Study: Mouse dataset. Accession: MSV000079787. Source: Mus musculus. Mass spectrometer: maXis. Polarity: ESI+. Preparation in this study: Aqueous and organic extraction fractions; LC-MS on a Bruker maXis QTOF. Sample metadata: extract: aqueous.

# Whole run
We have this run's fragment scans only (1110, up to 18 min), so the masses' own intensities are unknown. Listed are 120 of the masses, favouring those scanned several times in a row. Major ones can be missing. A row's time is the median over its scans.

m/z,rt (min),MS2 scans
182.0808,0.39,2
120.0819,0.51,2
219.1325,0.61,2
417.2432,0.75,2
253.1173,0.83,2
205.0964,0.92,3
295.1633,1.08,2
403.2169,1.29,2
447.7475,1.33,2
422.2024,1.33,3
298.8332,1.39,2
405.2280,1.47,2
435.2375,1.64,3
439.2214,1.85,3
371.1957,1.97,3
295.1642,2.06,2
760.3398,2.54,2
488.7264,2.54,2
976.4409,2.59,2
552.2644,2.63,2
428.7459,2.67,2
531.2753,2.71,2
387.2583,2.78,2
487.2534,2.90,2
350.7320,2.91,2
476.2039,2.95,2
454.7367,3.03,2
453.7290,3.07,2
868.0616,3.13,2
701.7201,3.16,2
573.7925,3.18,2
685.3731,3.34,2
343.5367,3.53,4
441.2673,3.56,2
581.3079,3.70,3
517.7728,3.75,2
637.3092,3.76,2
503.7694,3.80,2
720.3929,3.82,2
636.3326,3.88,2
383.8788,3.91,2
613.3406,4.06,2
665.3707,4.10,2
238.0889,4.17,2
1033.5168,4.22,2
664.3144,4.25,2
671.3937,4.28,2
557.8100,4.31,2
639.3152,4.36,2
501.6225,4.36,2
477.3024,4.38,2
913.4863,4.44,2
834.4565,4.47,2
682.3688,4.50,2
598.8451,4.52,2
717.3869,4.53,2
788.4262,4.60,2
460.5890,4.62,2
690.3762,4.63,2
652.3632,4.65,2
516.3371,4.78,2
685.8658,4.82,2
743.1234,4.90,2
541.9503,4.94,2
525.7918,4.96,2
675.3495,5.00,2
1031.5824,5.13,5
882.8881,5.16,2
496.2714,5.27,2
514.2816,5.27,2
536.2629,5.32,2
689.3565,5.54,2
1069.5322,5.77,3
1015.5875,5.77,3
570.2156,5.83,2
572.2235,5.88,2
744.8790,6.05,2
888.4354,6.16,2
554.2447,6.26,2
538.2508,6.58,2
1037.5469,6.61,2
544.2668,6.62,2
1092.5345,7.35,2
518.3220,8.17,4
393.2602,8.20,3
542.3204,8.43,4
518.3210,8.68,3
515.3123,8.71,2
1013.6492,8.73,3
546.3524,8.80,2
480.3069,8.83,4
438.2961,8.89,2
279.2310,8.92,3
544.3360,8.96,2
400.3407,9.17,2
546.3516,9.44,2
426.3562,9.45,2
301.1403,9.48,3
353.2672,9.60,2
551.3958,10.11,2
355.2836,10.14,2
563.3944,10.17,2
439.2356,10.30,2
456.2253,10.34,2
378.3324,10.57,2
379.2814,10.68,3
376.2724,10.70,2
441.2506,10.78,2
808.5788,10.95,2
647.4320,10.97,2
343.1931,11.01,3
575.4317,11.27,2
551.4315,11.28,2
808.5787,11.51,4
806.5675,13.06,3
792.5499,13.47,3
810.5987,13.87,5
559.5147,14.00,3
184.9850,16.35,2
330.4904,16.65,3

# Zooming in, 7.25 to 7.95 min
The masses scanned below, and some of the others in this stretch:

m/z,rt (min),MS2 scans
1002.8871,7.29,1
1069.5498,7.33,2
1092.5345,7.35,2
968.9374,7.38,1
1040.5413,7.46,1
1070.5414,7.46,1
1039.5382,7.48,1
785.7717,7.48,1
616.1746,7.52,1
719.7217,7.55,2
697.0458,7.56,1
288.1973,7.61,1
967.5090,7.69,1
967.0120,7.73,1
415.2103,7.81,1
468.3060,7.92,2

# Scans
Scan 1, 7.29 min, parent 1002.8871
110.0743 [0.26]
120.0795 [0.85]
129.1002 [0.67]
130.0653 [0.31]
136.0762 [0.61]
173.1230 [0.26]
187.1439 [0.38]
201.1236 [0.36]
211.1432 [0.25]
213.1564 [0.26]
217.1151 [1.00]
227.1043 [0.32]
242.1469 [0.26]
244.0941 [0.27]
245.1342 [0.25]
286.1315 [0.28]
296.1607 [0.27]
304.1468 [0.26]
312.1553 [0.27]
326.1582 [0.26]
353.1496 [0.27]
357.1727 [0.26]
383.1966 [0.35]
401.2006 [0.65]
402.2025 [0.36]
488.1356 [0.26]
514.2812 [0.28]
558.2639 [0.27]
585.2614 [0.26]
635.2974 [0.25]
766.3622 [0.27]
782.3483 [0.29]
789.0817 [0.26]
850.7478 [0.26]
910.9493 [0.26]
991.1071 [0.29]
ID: Low-mass fragments fit 136.0762 C8H10NO+, 130.0653 C9H8N+.

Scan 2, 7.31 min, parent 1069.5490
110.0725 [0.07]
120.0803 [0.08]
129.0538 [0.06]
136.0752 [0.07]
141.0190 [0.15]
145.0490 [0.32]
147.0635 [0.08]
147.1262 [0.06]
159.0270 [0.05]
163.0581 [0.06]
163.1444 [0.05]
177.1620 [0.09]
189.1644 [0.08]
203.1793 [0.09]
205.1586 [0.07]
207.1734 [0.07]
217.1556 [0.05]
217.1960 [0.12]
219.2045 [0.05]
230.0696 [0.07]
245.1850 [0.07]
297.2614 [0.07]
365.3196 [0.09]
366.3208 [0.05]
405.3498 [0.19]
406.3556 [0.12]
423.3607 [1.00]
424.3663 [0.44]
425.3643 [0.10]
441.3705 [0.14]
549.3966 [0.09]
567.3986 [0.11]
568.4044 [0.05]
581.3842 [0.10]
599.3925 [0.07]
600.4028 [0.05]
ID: [M+H]+ of C54H84O21; a weak lead is Soyasaponin bg, CC1=C(O)C(=O)CC(OC2CC(C)(C)CC3C4=CCC5C6(C)CCC(OC7OC(C(=O)O)C(O)C(O)C7OC7OC(CO)C(O)C(O)C7OC7OC(C)C(O)C(O)C7O)C(C)(CO)C6CCC5(C)C4(C)CCC23C)O1 or something close to it.
Assigned peaks: 599.3925: C36H55O7+; 441.3705: C30H49O2+; 423.3607: C30H47O+; 406.3556: C30H46+•; 405.3498: C30H45+; 365.3196: C27H41+; 207.1734: C14H23O+; 205.1586: C14H21O+; 203.1793: C15H23+; 177.1620: C13H21+; 145.0490: C6H9O4+; 129.0538: C6H9O3+

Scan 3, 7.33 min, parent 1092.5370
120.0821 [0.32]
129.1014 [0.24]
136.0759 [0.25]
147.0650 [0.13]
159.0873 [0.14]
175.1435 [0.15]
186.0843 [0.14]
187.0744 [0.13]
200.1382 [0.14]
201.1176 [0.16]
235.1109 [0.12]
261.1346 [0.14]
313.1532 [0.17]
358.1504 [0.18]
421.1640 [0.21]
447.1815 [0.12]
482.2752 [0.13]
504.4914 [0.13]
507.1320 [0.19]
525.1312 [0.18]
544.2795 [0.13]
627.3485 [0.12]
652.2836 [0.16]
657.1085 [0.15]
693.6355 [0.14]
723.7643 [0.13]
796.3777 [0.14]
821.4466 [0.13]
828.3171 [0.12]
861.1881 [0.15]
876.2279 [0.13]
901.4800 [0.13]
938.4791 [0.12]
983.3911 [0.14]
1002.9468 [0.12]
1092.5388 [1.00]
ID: Tentative composition C53H83NNaO21+. Another ion of the same compound would help confirm this.
Assigned peaks: 1092.5388: C53H83NNaO21+ (precursor); 938.4791: C49H73NNaO15+ (loss of C4H10O6); 901.4800: C45H73O18+ (loss of C8H10NNaO3); 828.3171: C36H55NNaO19+; 657.1085: C24H28NNaO19+•; 652.2836: C34H45NaO11+•; 482.2752: C25H40NO8+; 358.1504: C16H24NO8+; 313.1532: C21H22NaO+; 261.1346: C15H19NO3+•; 235.1109: C17H15O+; 187.0744: C12H11O2+; 147.0650: C6H11O4+; 136.0759: C8H10NO+

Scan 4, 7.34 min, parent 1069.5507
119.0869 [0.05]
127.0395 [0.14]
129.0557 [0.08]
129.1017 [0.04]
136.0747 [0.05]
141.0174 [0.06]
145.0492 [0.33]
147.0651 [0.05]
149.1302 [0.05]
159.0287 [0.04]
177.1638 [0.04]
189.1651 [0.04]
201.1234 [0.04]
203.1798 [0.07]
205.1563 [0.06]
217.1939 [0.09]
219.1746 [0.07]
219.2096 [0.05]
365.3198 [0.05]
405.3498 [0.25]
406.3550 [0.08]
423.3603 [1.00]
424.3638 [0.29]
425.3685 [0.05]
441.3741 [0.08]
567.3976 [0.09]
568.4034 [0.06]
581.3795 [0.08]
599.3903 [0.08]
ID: [M+H]+ of C54H84O21; a weak lead is Soyasaponin bg, CC1=C(O)C(=O)CC(OC2CC(C)(C)CC3C4=CCC5C6(C)CCC(OC7OC(C(=O)O)C(O)C(O)C7OC7OC(CO)C(O)C(O)C7OC7OC(C)C(O)C(O)C7O)C(C)(CO)C6CCC5(C)C4(C)CCC23C)O1 or something close to it.
Assigned peaks: 599.3903: C36H55O7+; 423.3603: C30H47O+; 405.3498: C30H45+; 365.3198: C27H41+; 219.2096: C16H27+; 219.1746: C15H23O+; 217.1939: C16H25+; 203.1798: C15H23+; 177.1638: C13H21+; 159.0287: C6H7O5+; 147.0651: C6H11O4+; 145.0492: C6H9O4+; 141.0174: C6H5O4+; 127.0395: C6H7O3+

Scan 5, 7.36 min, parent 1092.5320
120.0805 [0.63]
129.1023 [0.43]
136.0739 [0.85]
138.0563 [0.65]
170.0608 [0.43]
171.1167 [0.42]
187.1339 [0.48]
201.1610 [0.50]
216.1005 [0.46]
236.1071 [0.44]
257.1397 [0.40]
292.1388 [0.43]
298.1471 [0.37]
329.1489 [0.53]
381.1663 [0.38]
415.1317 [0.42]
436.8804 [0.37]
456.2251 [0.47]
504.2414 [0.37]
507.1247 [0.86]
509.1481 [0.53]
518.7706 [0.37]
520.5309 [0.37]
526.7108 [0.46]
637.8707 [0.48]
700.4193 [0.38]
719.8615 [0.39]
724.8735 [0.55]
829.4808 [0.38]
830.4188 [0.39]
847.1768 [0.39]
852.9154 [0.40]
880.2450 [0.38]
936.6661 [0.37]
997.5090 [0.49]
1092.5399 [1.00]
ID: Tentative composition C53H83NNaO21+. Another ion of the same compound would help confirm this.
Assigned peaks: 1092.5399: C53H83NNaO21+ (precursor); 997.5090: C52H78NaO17+ (loss of CH5NO4); 830.4188: C40H64NO17+; 415.1317: C29H19O3+; 329.1489: C21H22NaO2+; 298.1471: C11H24NO8+; 292.1388: C12H22NO7+; 257.1397: C16H19NO2+•; 236.1071: C16H14NO+; 216.1005: C13H14NO2+; 187.1339: C13H17N+•; 171.1167: C13H15+

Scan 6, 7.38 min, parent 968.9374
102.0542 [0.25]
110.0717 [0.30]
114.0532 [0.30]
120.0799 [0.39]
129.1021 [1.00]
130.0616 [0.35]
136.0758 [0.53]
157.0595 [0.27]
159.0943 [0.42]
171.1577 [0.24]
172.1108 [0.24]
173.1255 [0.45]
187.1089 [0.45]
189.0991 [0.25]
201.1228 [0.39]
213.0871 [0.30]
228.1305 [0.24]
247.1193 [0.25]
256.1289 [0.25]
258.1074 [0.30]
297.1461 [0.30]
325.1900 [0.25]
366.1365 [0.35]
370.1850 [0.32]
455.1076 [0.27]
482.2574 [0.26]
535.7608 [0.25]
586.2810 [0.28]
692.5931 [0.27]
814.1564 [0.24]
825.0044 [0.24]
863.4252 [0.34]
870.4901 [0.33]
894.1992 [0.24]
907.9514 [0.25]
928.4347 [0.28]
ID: Low-mass fragments fit 172.1108 C12H14N+, 157.0595 C6H9N2O3+, 136.0758 C8H10NO+, 102.0542 C4H8NO2+.

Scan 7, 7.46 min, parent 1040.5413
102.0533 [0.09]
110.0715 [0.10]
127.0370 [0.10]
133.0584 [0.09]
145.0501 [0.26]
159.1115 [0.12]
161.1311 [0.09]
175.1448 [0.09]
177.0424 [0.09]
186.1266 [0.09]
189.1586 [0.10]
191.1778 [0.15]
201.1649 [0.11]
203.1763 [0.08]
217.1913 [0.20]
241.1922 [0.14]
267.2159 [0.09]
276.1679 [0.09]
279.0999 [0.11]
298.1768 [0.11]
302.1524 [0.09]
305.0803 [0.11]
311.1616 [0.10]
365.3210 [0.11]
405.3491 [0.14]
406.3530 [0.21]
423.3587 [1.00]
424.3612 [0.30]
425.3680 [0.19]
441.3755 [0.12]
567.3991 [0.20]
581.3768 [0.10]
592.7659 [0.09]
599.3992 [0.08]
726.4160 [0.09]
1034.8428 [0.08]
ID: Tentative composition C53H83O20+. The selected precursor is its M+1 isotope peak.

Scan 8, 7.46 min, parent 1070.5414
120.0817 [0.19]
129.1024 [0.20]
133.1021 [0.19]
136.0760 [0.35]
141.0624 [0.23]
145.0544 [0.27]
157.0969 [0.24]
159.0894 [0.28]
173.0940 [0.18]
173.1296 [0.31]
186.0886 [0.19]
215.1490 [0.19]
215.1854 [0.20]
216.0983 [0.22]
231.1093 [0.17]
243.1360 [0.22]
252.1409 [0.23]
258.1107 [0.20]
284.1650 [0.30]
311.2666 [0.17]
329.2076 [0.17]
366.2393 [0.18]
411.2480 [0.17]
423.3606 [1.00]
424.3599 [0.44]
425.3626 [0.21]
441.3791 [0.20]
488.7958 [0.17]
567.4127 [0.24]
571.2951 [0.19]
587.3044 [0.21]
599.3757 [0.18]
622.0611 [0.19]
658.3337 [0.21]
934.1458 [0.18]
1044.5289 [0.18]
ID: Low-mass fragments fit 136.0760 C8H10NO+.

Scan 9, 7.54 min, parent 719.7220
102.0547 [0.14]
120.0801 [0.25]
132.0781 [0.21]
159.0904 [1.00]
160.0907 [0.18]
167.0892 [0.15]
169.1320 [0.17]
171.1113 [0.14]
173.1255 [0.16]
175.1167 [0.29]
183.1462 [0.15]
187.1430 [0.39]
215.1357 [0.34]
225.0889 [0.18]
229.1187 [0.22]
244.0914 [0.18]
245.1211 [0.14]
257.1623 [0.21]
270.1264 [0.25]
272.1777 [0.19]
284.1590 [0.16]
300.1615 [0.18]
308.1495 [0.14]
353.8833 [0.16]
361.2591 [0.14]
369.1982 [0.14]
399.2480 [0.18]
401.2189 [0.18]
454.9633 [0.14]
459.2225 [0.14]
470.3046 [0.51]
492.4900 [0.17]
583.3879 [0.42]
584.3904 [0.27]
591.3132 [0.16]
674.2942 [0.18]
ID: Low-mass fragments fit 159.0904 C10H11N2+, 102.0547 C4H8NO2+.

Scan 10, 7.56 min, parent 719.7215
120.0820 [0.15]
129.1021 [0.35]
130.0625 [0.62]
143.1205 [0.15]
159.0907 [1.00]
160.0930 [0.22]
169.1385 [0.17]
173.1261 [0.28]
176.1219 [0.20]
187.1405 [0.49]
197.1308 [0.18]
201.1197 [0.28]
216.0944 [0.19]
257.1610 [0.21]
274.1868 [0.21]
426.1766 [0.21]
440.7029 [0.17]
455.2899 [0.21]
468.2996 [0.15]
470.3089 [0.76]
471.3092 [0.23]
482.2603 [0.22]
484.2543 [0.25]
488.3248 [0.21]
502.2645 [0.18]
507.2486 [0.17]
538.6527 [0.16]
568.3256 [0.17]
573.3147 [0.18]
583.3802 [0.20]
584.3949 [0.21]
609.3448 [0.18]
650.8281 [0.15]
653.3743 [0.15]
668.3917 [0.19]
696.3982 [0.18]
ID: Low-mass fragments fit 159.0907 C10H11N2+.

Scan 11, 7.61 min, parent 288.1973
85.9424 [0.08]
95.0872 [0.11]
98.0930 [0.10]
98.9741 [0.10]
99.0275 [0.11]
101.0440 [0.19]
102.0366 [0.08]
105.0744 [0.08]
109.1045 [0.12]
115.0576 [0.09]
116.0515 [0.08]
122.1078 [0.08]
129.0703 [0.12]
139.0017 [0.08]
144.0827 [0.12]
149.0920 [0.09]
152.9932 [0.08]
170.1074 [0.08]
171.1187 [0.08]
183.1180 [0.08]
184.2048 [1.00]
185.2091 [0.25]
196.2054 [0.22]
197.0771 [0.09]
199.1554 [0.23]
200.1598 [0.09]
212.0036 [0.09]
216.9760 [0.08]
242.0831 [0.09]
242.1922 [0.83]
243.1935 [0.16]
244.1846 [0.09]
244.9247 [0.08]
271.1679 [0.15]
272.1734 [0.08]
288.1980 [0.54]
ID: Tentative composition C15H30NO2S+. A better scan would help confirm this.
Ranked candidates for C15H29NO2S [M+H]+: 2-undecyl-1,3-thiazolidine-4-carboxylic Acid, CCCCCCCCCCCC1NC(C(=O)O)CS1 0.35; something else 0.65
Assigned peaks: 288.1980: C15H30NO2S+ (precursor); 242.1922: C14H28NS+ (loss of CH2O2); 196.2054: C13H26N+ (loss of C2H4O2S); 184.2048: C12H26N+ (loss of C3H4O2S); 171.1187: C10H19S+ (loss of C5H11NO2); 144.0827: C7H14NS+ (loss of C8H16O2); 129.0703: C10H9+; 116.0515: C5H10NS+ (loss of C10H20O2); 115.0576: C6H11S+ (loss of C9H19NO2); 102.0366: C4H8NS+ (loss of C11H22O2)

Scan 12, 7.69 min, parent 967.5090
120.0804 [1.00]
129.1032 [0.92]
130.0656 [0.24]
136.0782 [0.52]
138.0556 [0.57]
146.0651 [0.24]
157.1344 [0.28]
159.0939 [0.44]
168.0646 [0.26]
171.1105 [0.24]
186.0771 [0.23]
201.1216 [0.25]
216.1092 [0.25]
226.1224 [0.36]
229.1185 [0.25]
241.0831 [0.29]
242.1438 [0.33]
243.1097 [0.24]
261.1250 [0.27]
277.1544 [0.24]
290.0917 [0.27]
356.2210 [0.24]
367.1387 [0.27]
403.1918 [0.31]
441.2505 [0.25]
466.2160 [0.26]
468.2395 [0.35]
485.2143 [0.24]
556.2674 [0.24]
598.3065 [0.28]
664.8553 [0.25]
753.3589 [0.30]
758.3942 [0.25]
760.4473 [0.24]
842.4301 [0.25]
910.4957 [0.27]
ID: Low-mass fragments fit 130.0656 C9H8N+.

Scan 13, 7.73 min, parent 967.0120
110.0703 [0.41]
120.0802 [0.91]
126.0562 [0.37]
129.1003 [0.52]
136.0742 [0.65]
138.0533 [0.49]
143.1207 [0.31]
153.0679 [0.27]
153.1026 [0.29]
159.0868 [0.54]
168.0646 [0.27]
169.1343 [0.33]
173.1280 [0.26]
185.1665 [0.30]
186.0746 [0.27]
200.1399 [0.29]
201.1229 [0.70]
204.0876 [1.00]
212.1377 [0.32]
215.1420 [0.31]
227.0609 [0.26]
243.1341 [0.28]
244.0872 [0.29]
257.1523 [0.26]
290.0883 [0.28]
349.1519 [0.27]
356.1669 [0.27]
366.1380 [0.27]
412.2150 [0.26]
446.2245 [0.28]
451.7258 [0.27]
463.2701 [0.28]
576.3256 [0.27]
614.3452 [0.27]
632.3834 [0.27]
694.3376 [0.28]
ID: Low-mass fragments fit 153.1026 C8H13N2O+, 110.0703 C5H8N3+.

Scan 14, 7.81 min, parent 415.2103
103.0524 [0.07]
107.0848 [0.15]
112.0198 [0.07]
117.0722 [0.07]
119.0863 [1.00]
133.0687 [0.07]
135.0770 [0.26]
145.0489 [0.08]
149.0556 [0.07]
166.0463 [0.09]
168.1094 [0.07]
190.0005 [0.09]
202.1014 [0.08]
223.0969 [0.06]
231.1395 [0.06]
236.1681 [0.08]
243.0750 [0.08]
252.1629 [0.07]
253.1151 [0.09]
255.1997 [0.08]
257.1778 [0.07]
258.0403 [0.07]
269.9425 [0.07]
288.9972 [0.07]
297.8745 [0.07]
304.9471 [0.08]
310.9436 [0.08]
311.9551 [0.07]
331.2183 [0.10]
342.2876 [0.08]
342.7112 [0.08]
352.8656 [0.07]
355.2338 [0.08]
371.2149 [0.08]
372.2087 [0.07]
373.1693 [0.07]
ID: Composition C24H31O6+; not identified further. A better scan would help confirm this.

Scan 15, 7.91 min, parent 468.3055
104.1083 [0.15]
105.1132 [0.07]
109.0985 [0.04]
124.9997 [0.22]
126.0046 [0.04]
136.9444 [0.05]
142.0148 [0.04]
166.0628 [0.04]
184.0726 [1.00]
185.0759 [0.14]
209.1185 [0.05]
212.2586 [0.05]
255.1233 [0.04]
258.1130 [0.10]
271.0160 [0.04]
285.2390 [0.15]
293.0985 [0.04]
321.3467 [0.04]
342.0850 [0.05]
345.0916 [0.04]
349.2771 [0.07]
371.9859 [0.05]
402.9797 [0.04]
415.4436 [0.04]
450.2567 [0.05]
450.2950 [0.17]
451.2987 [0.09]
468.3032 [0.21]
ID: Composition C22H47NO7P+; not identified further. Class: Glycerophospholipids.
Assigned peaks: 468.3032: C22H47NO7P+ (precursor); 450.2950: C22H45NO6P+ (loss of H2O); 184.0726: C5H15NO4P+; 166.0628: C5H13NO3P+; 124.9997: C2H6O4P+

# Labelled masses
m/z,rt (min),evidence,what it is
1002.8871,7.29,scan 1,not assigned
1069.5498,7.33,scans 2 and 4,"tentatively Soyasaponin bg or an isomer, C54H84O21 [M+H]+"
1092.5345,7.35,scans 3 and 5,tentatively C53H83NNaO21+
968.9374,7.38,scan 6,not assigned
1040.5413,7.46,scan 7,perhaps an isotope peak of C53H83O20+
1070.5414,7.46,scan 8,not assigned
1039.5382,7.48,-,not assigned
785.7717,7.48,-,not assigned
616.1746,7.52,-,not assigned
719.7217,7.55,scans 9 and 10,not assigned
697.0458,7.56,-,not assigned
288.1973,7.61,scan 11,tentatively C15H30NO2S+
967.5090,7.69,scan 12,not assigned
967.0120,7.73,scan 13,not assigned
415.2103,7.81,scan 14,probably C24H31O6+
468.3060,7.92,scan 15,C22H47NO7P+